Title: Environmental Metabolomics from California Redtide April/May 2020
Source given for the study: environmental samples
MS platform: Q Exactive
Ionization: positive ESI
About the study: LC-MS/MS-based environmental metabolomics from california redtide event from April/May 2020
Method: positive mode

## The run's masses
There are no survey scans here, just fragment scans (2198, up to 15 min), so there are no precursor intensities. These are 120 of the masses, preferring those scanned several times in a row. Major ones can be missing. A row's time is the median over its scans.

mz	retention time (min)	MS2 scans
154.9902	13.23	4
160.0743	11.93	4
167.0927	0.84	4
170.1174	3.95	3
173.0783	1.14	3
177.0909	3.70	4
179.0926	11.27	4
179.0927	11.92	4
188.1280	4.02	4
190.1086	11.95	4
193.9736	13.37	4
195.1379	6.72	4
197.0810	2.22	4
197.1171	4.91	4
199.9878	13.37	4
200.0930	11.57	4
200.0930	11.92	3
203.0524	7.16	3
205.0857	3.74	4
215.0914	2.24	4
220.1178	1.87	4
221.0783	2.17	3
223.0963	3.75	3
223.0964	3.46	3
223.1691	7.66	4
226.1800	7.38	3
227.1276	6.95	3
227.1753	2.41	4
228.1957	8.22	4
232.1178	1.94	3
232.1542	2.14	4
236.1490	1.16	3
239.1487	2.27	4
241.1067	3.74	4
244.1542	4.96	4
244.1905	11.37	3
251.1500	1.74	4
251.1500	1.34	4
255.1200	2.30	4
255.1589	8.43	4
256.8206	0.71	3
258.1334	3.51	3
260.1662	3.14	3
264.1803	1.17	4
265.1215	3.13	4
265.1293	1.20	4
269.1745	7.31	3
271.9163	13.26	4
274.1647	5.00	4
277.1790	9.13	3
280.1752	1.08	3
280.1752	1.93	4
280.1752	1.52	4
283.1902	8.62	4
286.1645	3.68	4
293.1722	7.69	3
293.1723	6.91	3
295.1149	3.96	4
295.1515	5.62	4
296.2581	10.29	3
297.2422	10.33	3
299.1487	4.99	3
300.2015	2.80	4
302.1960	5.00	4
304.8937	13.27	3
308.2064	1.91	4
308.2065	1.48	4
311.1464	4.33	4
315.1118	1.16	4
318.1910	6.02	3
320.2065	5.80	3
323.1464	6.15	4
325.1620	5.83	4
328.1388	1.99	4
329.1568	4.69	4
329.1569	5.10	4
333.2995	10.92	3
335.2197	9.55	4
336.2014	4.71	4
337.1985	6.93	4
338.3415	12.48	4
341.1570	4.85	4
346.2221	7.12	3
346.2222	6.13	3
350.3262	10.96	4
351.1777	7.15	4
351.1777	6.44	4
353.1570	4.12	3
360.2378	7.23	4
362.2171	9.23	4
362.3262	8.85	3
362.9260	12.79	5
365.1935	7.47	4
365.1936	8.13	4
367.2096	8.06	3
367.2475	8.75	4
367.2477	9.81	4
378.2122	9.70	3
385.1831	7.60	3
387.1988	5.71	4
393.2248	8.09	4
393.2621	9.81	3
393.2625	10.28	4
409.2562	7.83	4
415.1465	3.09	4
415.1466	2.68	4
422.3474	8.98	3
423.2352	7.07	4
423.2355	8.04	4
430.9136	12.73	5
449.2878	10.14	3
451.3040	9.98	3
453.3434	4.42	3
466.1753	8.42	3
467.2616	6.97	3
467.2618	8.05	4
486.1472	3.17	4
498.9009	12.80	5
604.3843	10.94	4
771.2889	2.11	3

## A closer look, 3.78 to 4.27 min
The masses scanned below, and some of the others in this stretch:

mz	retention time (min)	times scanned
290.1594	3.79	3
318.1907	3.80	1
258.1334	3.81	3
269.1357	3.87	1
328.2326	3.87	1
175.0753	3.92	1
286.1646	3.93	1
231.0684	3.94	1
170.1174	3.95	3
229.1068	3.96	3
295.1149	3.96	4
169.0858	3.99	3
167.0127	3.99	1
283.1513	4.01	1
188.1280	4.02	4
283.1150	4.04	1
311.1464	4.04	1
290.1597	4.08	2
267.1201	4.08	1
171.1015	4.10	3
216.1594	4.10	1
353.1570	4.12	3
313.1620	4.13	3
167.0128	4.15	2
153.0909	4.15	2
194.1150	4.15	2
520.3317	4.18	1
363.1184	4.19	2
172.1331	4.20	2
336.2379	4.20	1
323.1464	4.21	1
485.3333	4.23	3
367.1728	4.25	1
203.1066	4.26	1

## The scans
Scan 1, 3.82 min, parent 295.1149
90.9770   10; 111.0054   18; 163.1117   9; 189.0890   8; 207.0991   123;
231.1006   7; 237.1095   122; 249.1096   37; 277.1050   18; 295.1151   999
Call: Likely formula C13H20O6 ([M+Na]+, ion C13H20NaO6+).
Peaks: 295.1151: C13H20NaO6+ precursor | 277.1050: C13H18NaO5+ (loss of H2O) | 249.1096: C12H18NaO4+ (loss of CH2O2) | 237.1095: C11H18NaO4+ (loss of C2H2O2) | 231.1006: C12H16NaO3+ (loss of CH2O2 + H2O) | 207.0991: C10H16NaO3+ (loss of C3H4O3) | 189.0890: C10H14NaO2+ (loss of C3H6O4) | 163.1117: C11H15O+ (loss of C2H5NaO5) | 111.0054: C3H4NaO3+ (loss of C10H16O3)

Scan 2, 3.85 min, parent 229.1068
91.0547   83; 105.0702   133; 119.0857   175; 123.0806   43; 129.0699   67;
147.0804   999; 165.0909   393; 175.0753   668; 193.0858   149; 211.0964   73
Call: Likely formula C11H16O5 ([M+H]+, ion C11H17O5+).
Peaks: 211.0964: C11H15O4+ (loss of H2O) | 193.0858: C11H13O3+ (loss of 2 H2O) | 175.0753: C11H11O2+ (loss of 3 H2O) | 165.0909: C10H13O2+ (loss of CH2O2 + H2O) | 147.0804: C10H11O+ | 129.0699: C10H9+ | 119.0857: C9H11+ (loss of C2H6O5) | 105.0702: C8H9+ (loss of C3H8O5) | 91.0547: C7H7+ (loss of C4H10O5)

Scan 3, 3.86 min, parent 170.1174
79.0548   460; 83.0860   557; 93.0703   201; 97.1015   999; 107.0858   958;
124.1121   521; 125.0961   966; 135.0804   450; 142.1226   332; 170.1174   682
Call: Composition C9H16NO2+; not identified further.
Peaks: 170.1174: C9H16NO2+ precursor | 142.1226: C8H16NO+ (loss of CO) | 135.0804: C9H11O+ (loss of H2O + NH3) | 125.0961: C8H13O+ (loss of CH3NO) | 124.1121: C8H14N+ (loss of CH2O2) | 107.0858: C8H11+ (loss of CH5NO2) | 97.1015: C7H13+ (loss of C2H3NO2) | 93.0703: C7H9+ (loss of C2H7NO2) | 83.0860: C6H11+ (loss of C3H5NO2) | 79.0548: C6H7+ (loss of C3H9NO2)

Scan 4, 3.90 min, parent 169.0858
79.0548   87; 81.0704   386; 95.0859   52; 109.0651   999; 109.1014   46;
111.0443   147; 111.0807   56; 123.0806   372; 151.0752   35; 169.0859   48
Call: Composition C9H13O3+; not identified further.
Peaks: 169.0859: C9H13O3+ precursor | 111.0807: C7H11O+ (loss of C2H2O2) | 111.0443: C6H7O2+ (loss of C3H6O) | 109.0651: C7H9O+ (loss of C2H4O2) | 95.0859: C7H11+ (loss of C2H2O3) | 81.0704: C6H9+ (loss of C3H4O3) | 79.0548: C6H7+ (loss of C3H6O3)

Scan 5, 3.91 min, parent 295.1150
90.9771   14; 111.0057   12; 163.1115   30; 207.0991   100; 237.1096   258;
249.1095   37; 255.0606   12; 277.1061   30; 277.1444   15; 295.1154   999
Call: Likely formula C13H20O6 ([M+Na]+, ion C13H20NaO6+).
Peaks: 295.1154: C13H20NaO6+ precursor | 277.1061: C13H18NaO5+ (loss of H2O) | 249.1095: C12H18NaO4+ (loss of CH2O2) | 237.1096: C11H18NaO4+ (loss of C2H2O2) | 207.0991: C10H16NaO3+ (loss of C3H4O3) | 163.1115: C11H15O+ (loss of C2H5NaO5) | 111.0057: C3H4NaO3+ (loss of C10H16O3)

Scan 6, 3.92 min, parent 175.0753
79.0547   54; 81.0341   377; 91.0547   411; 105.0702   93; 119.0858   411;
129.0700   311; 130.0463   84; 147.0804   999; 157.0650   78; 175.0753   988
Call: Composition C11H11O2+; not identified further.
Peaks: 175.0753: C11H11O2+ precursor | 157.0650: C11H9O+ (loss of H2O) | 147.0804: C10H11O+ (loss of CO) | 129.0700: C10H9+ (loss of CH2O2) | 119.0858: C9H11+ (loss of C2O2) | 105.0702: C8H9+ (loss of C3H2O2) | 91.0547: C7H7+ (loss of C4H4O2) | 81.0341: C5H5O+ (loss of C6H6O) | 79.0547: C6H7+ (loss of C5H4O2)

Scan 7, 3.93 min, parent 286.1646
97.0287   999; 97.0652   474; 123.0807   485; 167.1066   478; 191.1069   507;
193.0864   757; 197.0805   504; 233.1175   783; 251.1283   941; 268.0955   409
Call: Mass differences fit H2O + NH3 to 251.1283. Ranked ion formulas (unconfirmed): C14H24NO5+, score 0.86. If C14H24NO5+: assigned product ions: 251.1283 C14H19O4+, 233.1175 C14H17O3+, 197.0805 C10H13O4+, 193.0864 C11H13O3+, 191.1069 C12H15O2+, 167.1066 C10H15O2+, 97.0652 C6H9O+, 97.0287 C5H5O2+. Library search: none.

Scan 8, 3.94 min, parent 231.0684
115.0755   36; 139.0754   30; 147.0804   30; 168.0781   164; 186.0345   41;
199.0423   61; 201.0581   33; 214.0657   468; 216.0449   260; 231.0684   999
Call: Likely formula C10H14O4S ([M+H]+, ion C10H15O4S+).
Structure candidates for C10H14O4S [M+H]+, most likely first: 1,2,3-trimethoxy-5-methylsulfinylbenzene, COc1cc(S(C)=O)cc(OC)c1OC 14% | COc1cc(OC)c([S+](C)[O-])cc1OC (in silico) 9% | COc1cc([S+](C)[O-])c(C)c(O)c1OC (in silico) 3% | not listed 74%
Peaks: 231.0684: C10H15O4S+ precursor | 216.0449: C9H12O4S+• | 214.0657: C10H14O3S+• | 201.0581: C9H13O3S+ (loss of CH2O) | 199.0423: C9H11O3S+ (loss of CH4O) | 168.0781: C9H12O3+• | 147.0804: C10H11O+ | 139.0754: C8H11O2+ (loss of C2H4O2S) | 115.0755: C6H11O2+ (loss of C4H4O2S)

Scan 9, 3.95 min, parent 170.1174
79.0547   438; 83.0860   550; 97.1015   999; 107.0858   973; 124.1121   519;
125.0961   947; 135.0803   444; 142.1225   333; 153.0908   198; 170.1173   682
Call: Composition C9H16NO2+; not identified further.
Peaks: 170.1173: C9H16NO2+ precursor | 153.0908: C9H13O2+ (loss of NH3) | 142.1225: C8H16NO+ (loss of CO) | 135.0803: C9H11O+ (loss of H2O + NH3) | 125.0961: C8H13O+ (loss of CH3NO) | 124.1121: C8H14N+ (loss of CH2O2) | 107.0858: C8H11+ (loss of CH5NO2) | 97.1015: C7H13+ (loss of C2H3NO2) | 83.0860: C6H11+ (loss of C3H5NO2) | 79.0547: C6H7+ (loss of C3H9NO2)

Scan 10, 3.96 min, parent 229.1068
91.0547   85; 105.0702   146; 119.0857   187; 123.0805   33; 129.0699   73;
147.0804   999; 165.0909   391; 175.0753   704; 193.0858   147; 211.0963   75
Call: Likely formula C11H16O5 ([M+H]+, ion C11H17O5+).
Peaks: 211.0963: C11H15O4+ (loss of H2O) | 193.0858: C11H13O3+ (loss of 2 H2O) | 175.0753: C11H11O2+ (loss of 3 H2O) | 165.0909: C10H13O2+ (loss of CH2O2 + H2O) | 147.0804: C10H11O+ | 129.0699: C10H9+ | 119.0857: C9H11+ (loss of C2H6O5) | 105.0702: C8H9+ (loss of C3H8O5) | 91.0547: C7H7+ (loss of C4H10O5)

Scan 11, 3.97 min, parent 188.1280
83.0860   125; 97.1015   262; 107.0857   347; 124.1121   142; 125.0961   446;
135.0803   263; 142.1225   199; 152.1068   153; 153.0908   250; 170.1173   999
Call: [M+H]+ of C9H17NO3; best candidate, uncertain: 9-amino-9-oxononanoic acid, NC(=O)CCCCCCCC(=O)O. Likely class: Fatty Acyls.
Structure candidates for C9H17NO3 [M+H]+, most likely first: 9-amino-9-oxononanoic acid, NC(=O)CCCCCCCC(=O)O 53% | 8-amino-7-oxononanoic acid, CC(N)C(=O)CCCCCC(=O)O 7% | 8-amino-2-methyl-8-oxooctanoic acid, CC(CCCCCC(N)=O)C(=O)O 5% | not listed 35%
Peaks: 170.1173: C9H16NO2+ (loss of H2O) | 153.0908: C9H13O2+ (loss of H2O + NH3) | 152.1068: C9H14NO+ (loss of 2 H2O) | 142.1225: C8H16NO+ (loss of CH2O2) | 135.0803: C9H11O+ (loss of 2 H2O + NH3) | 125.0961: C8H13O+ (loss of CH5NO2) | 124.1121: C8H14N+ (loss of CH2O2 + H2O) | 107.0857: C8H11+ | 97.1015: C7H13+ (loss of C2H5NO3) | 83.0860: C6H11+ (loss of C3H7NO3)

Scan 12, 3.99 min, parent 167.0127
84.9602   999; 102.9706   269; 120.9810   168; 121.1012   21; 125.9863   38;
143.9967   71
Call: Likely inorganic or metal-containing ion.

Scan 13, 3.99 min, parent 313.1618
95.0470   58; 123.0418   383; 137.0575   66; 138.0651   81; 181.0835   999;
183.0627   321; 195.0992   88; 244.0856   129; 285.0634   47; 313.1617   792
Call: Likely formula C14H26O6 ([M+Na]+, ion C14H26NaO6+).
Peaks: 313.1617: C14H26NaO6+ precursor | 195.0992: C9H16NaO3+ (loss of C5H10O3) | 183.0627: C7H12NaO4+ (loss of C7H14O2) | 181.0835: C8H14NaO3+ (loss of C6H12O3) | 137.0575: C6H10NaO2+ (loss of C8H16O4) | 123.0418: C5H8NaO2+ (loss of C9H18O4) | 95.0470: C4H8NaO+

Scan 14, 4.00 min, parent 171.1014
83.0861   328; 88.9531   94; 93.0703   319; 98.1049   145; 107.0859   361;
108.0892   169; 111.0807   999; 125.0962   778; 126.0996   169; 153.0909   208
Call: Comes out with scan 11, and the two masses fit one molecule, C9H17NO3, as [M+H]+ there and [M+H-NH3]+ here. That would make the ion C9H15O3+.
Peaks: 153.0909: C9H13O2+ (loss of H2O) | 125.0962: C8H13O+ (loss of CH2O2) | 111.0807: C7H11O+ (loss of C2H4O2) | 107.0859: C8H11+ (loss of CH2O2 + H2O) | 93.0703: C7H9+ (loss of C2H6O3) | 83.0861: C6H11+ (loss of C3H4O3)

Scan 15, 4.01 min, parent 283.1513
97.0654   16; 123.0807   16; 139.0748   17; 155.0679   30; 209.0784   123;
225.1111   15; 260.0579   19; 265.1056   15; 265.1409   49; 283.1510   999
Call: Mass differences fit H2O to 265.1409. Fragments with one fitting formula: 97.0654 C6H9O+. Ranked ion formulas (unconfirmed): C13H24NaO5+, score 0.11. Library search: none.

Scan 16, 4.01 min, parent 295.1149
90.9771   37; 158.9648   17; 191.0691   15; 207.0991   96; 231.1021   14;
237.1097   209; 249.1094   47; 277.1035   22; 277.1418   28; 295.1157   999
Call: Likely formula C13H20O6 ([M+Na]+, ion C13H20NaO6+).
Peaks: 295.1157: C13H20NaO6+ precursor | 249.1094: C12H18NaO4+ (loss of CH2O2) | 237.1097: C11H18NaO4+ (loss of C2H2O2) | 207.0991: C10H16NaO3+ (loss of C3H4O3) | 191.0691: C9H12NaO3+ (loss of C4H8O3)

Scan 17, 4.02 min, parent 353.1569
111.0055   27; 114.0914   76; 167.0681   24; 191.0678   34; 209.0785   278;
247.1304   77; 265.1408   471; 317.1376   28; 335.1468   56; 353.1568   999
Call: Likely formula C16H26O7 ([M+Na]+, ion C16H26NaO7+).
Peaks: 353.1568: C16H26NaO7+ precursor | 335.1468: C16H24NaO6+ (loss of H2O) | 265.1408: C13H22NaO4+ (loss of C3H4O3) | 247.1304: C13H20NaO3+ (loss of C3H6O4) | 209.0785: C9H14NaO4+ (loss of C7H12O3) | 191.0678: C9H12NaO3+ (loss of C7H14O4) | 167.0681: C7H12NaO3+ (loss of C9H14O4) | 111.0055: C3H4NaO3+

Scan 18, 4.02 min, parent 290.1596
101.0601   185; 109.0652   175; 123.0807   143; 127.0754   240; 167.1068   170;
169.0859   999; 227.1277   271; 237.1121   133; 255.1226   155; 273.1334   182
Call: Composition C13H24NO6+; not identified further.
Peaks: 273.1334: C13H21O6+ (loss of NH3) | 255.1226: C13H19O5+ (loss of H2O + NH3) | 237.1121: C13H17O4+ (loss of 2 H2O + NH3) | 227.1277: C12H19O4+ (loss of CH5NO2) | 169.0859: C9H13O3+ (loss of C4H11NO3) | 167.1068: C10H15O2+ (loss of C3H9NO4) | 127.0754: C7H11O2+ (loss of C6H13NO4) | 109.0652: C7H9O+ (loss of C6H15NO5) | 101.0601: C5H9O2+ (loss of C8H15NO4)

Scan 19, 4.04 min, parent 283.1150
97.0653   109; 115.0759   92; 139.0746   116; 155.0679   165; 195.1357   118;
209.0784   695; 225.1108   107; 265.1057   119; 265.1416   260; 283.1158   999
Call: Best ion formula, uncertain: C12H20NaO6+.
Peaks: 283.1158: C12H20NaO6+ precursor | 265.1057: C12H18NaO5+ (loss of H2O) | 225.1108: C10H18NaO4+ (loss of C2H2O2) | 209.0784: C9H14NaO4+ (loss of C3H6O2) | 195.1357: C10H20NaO2+ (loss of C2O4) | 155.0679: C6H12NaO3+ (loss of C6H8O3) | 115.0759: C6H11O2+ (loss of C6H9NaO4) | 97.0653: C6H9O+ (loss of C6H11NaO5)

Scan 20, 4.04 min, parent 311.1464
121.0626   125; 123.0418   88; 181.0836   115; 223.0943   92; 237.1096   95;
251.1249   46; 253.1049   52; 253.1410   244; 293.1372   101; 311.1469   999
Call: Likely formula C14H24O6 ([M+Na]+, ion C14H24NaO6+).
Peaks: 311.1469: C14H24NaO6+ precursor | 293.1372: C14H22NaO5+ (loss of H2O) | 253.1410: C12H22NaO4+ (loss of C2H2O2) | 253.1049: C11H18NaO5+ (loss of C3H6O) | 237.1096: C11H18NaO4+ (loss of C3H6O2) | 223.0943: C10H16NaO4+ (loss of C4H8O2) | 181.0836: C8H14NaO3+ (loss of C6H10O3) | 123.0418: C5H8NaO2+ (loss of C9H16O4) | 121.0626: C6H10NaO+ (loss of C8H14O5)

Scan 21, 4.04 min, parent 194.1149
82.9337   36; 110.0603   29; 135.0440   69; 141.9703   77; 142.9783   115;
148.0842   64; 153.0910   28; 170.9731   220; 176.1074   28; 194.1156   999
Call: Composition C9H17NNaO2+; not identified further. Another ion of the same compound would help confirm this.

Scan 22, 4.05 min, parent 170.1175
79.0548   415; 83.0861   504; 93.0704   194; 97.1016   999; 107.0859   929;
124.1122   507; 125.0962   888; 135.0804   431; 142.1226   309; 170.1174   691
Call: Elutes with scan 11, and together they fit one molecule, C9H17NO3, as [M+H]+ there and [M+H-H2O]+ here. So this ion is probably C9H16NO2+.
Peaks: 170.1174: C9H16NO2+ precursor | 142.1226: C8H16NO+ (loss of CO) | 135.0804: C9H11O+ (loss of H2O + NH3) | 125.0962: C8H13O+ (loss of CH3NO) | 124.1122: C8H14N+ (loss of CH2O2) | 107.0859: C8H11+ (loss of CH5NO2) | 97.1016: C7H13+ (loss of C2H3NO2) | 93.0704: C7H9+ (loss of C2H7NO2) | 83.0861: C6H11+ (loss of C3H5NO2) | 79.0548: C6H7+ (loss of C3H9NO2)

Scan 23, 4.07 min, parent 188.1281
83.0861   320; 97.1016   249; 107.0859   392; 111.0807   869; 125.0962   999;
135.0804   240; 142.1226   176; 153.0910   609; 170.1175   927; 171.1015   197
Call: Composition C9H18NO3+; not identified further. Likely class: Fatty Acyls.
Peaks: 171.1015: C9H15O3+ (loss of NH3) | 170.1175: C9H16NO2+ (loss of H2O) | 153.0910: C9H13O2+ (loss of H2O + NH3) | 142.1226: C8H16NO+ (loss of CH2O2) | 135.0804: C9H11O+ (loss of 2 H2O + NH3) | 125.0962: C8H13O+ (loss of CH5NO2) | 111.0807: C7H11O+ (loss of C2H7NO2) | 107.0859: C8H11+ | 97.1016: C7H13+ (loss of C2H5NO3) | 83.0861: C6H11+ (loss of C3H7NO3)

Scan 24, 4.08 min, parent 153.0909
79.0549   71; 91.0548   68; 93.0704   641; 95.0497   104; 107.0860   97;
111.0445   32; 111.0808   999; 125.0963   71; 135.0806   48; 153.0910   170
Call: Composition C9H13O2+; not identified further. May be an in-source fragment.
Peaks: 153.0910: C9H13O2+ precursor | 135.0806: C9H11O+ (loss of H2O) | 125.0963: C8H13O+ (loss of CO) | 111.0808: C7H11O+ (loss of C2H2O) | 107.0860: C8H11+ (loss of CH2O2) | 95.0497: C6H7O+ (loss of C3H6O) | 93.0704: C7H9+ (loss of C2H4O2) | 91.0548: C7H7+ (loss of C2H6O2) | 79.0549: C6H7+ (loss of C3H6O2)

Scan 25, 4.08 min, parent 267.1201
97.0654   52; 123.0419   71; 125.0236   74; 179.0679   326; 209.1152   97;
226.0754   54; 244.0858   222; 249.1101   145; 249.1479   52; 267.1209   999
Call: Likely formula C12H20O5 ([M+Na]+, ion C12H20NaO5+).
Peaks: 267.1209: C12H20NaO5+ precursor | 249.1101: C12H18NaO4+ (loss of H2O) | 209.1152: C10H18NaO3+ (loss of C2H2O2) | 179.0679: C8H12NaO3+ (loss of C4H8O2) | 125.0236: C6H5O3+ | 123.0419: C5H8NaO2+ (loss of C7H12O3) | 97.0654: C6H9O+ (loss of C6H11NaO4)

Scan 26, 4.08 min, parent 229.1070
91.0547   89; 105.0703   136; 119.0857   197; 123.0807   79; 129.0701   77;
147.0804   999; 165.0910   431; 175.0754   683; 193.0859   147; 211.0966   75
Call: Likely formula C11H16O5 ([M+H]+, ion C11H17O5+).
Peaks: 211.0966: C11H15O4+ (loss of H2O) | 193.0859: C11H13O3+ (loss of 2 H2O) | 175.0754: C11H11O2+ (loss of 3 H2O) | 165.0910: C10H13O2+ (loss of CH2O2 + H2O) | 147.0804: C10H11O+ | 129.0701: C10H9+ | 119.0857: C9H11+ (loss of C2H6O5) | 105.0703: C8H9+ (loss of C3H8O5) | 91.0547: C7H7+ (loss of C4H10O5)

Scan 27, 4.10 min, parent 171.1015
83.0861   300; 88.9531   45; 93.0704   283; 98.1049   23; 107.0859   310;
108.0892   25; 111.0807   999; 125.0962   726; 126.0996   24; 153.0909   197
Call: Appears at about the same time as scan 11, and the two masses fit one molecule, C9H17NO3, as [M+H]+ there and [M+H-NH3]+ here. The ion is then C9H15O3+.
Peaks: 153.0909: C9H13O2+ (loss of H2O) | 125.0962: C8H13O+ (loss of CH2O2) | 111.0807: C7H11O+ (loss of C2H4O2) | 107.0859: C8H11+ (loss of CH2O2 + H2O) | 93.0704: C7H9+ (loss of C2H6O3) | 83.0861: C6H11+ (loss of C3H4O3)

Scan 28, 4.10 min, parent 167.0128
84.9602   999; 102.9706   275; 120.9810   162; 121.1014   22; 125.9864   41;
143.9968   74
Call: Likely inorganic or metal-containing ion.

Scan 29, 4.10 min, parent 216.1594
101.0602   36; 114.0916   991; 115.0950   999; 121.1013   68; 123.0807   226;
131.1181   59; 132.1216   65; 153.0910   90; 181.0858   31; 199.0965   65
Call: Best ion formula, uncertain: C11H22NO3+.
Peaks: 153.0910: C9H13O2+ | 114.0916: C6H12NO+ (loss of C5H10O2)

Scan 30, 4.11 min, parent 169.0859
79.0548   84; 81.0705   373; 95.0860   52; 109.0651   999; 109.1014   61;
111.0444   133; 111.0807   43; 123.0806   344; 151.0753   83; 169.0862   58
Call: Composition C9H13O3+; not identified further.
Peaks: 169.0862: C9H13O3+ precursor | 151.0753: C9H11O2+ (loss of H2O) | 111.0807: C7H11O+ (loss of C2H2O2) | 111.0444: C6H7O2+ (loss of C3H6O) | 109.0651: C7H9O+ (loss of C2H4O2) | 95.0860: C7H11+ (loss of C2H2O3) | 81.0705: C6H9+ (loss of C3H4O3) | 79.0548: C6H7+ (loss of C3H6O3)

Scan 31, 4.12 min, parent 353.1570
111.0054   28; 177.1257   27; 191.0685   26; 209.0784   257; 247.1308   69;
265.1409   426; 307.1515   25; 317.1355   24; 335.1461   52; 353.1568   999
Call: Likely formula C16H26O7 ([M+Na]+, ion C16H26NaO7+).
Peaks: 353.1568: C16H26NaO7+ precursor | 307.1515: C15H24NaO5+ (loss of CH2O2) | 265.1409: C13H22NaO4+ (loss of C3H4O3) | 247.1308: C13H20NaO3+ (loss of C3H6O4) | 209.0784: C9H14NaO4+ (loss of C7H12O3) | 191.0685: C9H12NaO3+ (loss of C7H14O4) | 177.1257: C10H18NaO+ (loss of C6H8O6) | 111.0054: C3H4NaO3+

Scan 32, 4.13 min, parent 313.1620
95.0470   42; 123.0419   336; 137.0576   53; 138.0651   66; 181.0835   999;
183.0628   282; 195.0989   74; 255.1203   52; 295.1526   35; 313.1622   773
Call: Likely formula C14H26O6 ([M+Na]+, ion C14H26NaO6+).
Peaks: 313.1622: C14H26NaO6+ precursor | 255.1203: C11H20NaO5+ (loss of C3H6O) | 195.0989: C9H16NaO3+ (loss of C5H10O3) | 183.0628: C7H12NaO4+ (loss of C7H14O2) | 181.0835: C8H14NaO3+ (loss of C6H12O3) | 137.0576: C6H10NaO2+ (loss of C8H16O4) | 123.0419: C5H8NaO2+ (loss of C9H18O4) | 95.0470: C4H8NaO+

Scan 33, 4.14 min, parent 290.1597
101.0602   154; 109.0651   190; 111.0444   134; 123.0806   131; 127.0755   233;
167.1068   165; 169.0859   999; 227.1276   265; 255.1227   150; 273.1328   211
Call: Composition C13H24NO6+; not identified further.
Peaks: 255.1227: C13H19O5+ (loss of H2O + NH3) | 227.1276: C12H19O4+ (loss of CH5NO2) | 169.0859: C9H13O3+ (loss of C4H11NO3) | 167.1068: C10H15O2+ (loss of C3H9NO4) | 127.0755: C7H11O2+ (loss of C6H13NO4) | 111.0444: C6H7O2+ (loss of C7H17NO4) | 109.0651: C7H9O+ (loss of C6H15NO5) | 101.0602: C5H9O2+ (loss of C8H15NO4)

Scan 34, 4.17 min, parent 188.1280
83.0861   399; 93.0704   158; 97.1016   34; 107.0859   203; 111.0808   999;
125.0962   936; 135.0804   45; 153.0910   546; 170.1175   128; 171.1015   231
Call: Composition C9H18NO3+; not identified further. Likely class: Lactones.
Peaks: 171.1015: C9H15O3+ (loss of NH3) | 170.1175: C9H16NO2+ (loss of H2O) | 153.0910: C9H13O2+ (loss of H2O + NH3) | 135.0804: C9H11O+ (loss of 2 H2O + NH3) | 125.0962: C8H13O+ (loss of CH5NO2) | 111.0808: C7H11O+ (loss of C2H7NO2) | 107.0859: C8H11+ | 93.0704: C7H9+ | 83.0861: C6H11+ (loss of C3H7NO3)

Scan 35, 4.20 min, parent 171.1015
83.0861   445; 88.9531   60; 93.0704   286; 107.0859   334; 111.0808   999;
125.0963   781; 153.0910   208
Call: This mass peaks at the same time as that of scan 11, and together they fit one molecule, C9H17NO3, as [M+H]+ there and [M+H-NH3]+ here. The ion is then C9H15O3+.
Peaks: 153.0910: C9H13O2+ (loss of H2O) | 125.0963: C8H13O+ (loss of CH2O2) | 111.0808: C7H11O+ (loss of C2H4O2) | 107.0859: C8H11+ (loss of CH2O2 + H2O) | 93.0704: C7H9+ (loss of C2H6O3) | 83.0861: C6H11+ (loss of C3H4O3)

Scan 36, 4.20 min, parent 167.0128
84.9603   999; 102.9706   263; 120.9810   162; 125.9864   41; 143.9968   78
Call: Likely inorganic or metal-containing ion.

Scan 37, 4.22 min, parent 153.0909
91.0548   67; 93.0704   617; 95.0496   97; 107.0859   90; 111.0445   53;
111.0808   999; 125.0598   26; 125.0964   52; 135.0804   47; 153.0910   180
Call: Composition C9H13O2+; not identified further.
Peaks: 153.0910: C9H13O2+ precursor | 135.0804: C9H11O+ (loss of H2O) | 125.0964: C8H13O+ (loss of CO) | 111.0808: C7H11O+ (loss of C2H2O) | 111.0445: C6H7O2+ (loss of C3H6) | 107.0859: C8H11+ (loss of CH2O2) | 95.0496: C6H7O+ (loss of C3H6O) | 93.0704: C7H9+ (loss of C2H4O2) | 91.0548: C7H7+ (loss of C2H6O2)

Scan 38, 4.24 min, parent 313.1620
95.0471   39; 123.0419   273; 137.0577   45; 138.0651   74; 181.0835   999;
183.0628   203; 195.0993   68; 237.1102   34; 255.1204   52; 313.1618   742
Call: Likely formula C14H26O6 ([M+Na]+, ion C14H26NaO6+).
Peaks: 313.1618: C14H26NaO6+ precursor | 255.1204: C11H20NaO5+ (loss of C3H6O) | 195.0993: C9H16NaO3+ (loss of C5H10O3) | 183.0628: C7H12NaO4+ (loss of C7H14O2) | 181.0835: C8H14NaO3+ (loss of C6H12O3) | 137.0577: C6H10NaO2+ (loss of C8H16O4) | 123.0419: C5H8NaO2+ (loss of C9H18O4)

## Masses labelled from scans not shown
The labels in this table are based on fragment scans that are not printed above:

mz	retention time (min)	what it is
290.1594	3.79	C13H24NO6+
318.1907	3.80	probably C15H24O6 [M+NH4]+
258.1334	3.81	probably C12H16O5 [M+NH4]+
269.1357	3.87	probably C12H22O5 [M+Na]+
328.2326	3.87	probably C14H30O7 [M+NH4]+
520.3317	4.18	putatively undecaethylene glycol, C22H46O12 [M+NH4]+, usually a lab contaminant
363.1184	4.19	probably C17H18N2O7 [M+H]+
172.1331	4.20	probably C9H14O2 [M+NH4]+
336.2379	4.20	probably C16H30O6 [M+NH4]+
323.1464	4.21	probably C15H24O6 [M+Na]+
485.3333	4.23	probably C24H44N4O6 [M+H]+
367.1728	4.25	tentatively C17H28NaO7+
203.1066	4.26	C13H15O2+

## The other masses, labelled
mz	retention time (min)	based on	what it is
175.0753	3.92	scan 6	C11H11O2+
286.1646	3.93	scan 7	unlabelled
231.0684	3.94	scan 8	probably C10H14O4S [M+H]+
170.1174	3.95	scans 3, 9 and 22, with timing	probably [M+H-H2O]+ of the molecule that gives 188.1280 (tentatively 9-amino-9-oxononanoic acid)
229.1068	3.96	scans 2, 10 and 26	probably C11H16O5 [M+H]+
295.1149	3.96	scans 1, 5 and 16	probably C13H20O6 [M+Na]+
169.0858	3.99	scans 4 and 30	C9H13O3+
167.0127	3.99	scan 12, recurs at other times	probably an inorganic or metal-containing ion (perhaps background, or a peak's tail)
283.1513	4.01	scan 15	unlabelled
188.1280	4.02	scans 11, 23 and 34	tentatively 9-amino-9-oxononanoic acid, C9H17NO3 [M+H]+
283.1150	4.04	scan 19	tentatively C12H20NaO6+
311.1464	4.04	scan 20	probably C14H24O6 [M+Na]+
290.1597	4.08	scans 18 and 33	C13H24NO6+
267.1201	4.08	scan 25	probably C12H20O5 [M+Na]+
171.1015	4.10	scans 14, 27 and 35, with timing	probably [M+H-NH3]+ of the molecule that gives 188.1280 (tentatively 9-amino-9-oxononanoic acid)
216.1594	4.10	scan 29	tentatively C11H22NO3+
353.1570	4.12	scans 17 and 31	probably C16H26O7 [M+Na]+
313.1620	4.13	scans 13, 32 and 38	probably C14H26O6 [M+Na]+
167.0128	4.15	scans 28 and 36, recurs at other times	probably an inorganic or metal-containing ion (perhaps background, or a peak's tail)
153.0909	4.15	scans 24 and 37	C9H13O2+
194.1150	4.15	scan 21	probably C9H17NNaO2+

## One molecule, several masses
- At 4.02 min, 3 masses probably come from one molecule, tentatively 9-amino-9-oxononanoic acid (C9H17NO3): 188.1280 [M+H]+, 170.1174 [M+H-H2O]+ and 171.1015 [M+H-NH3]+.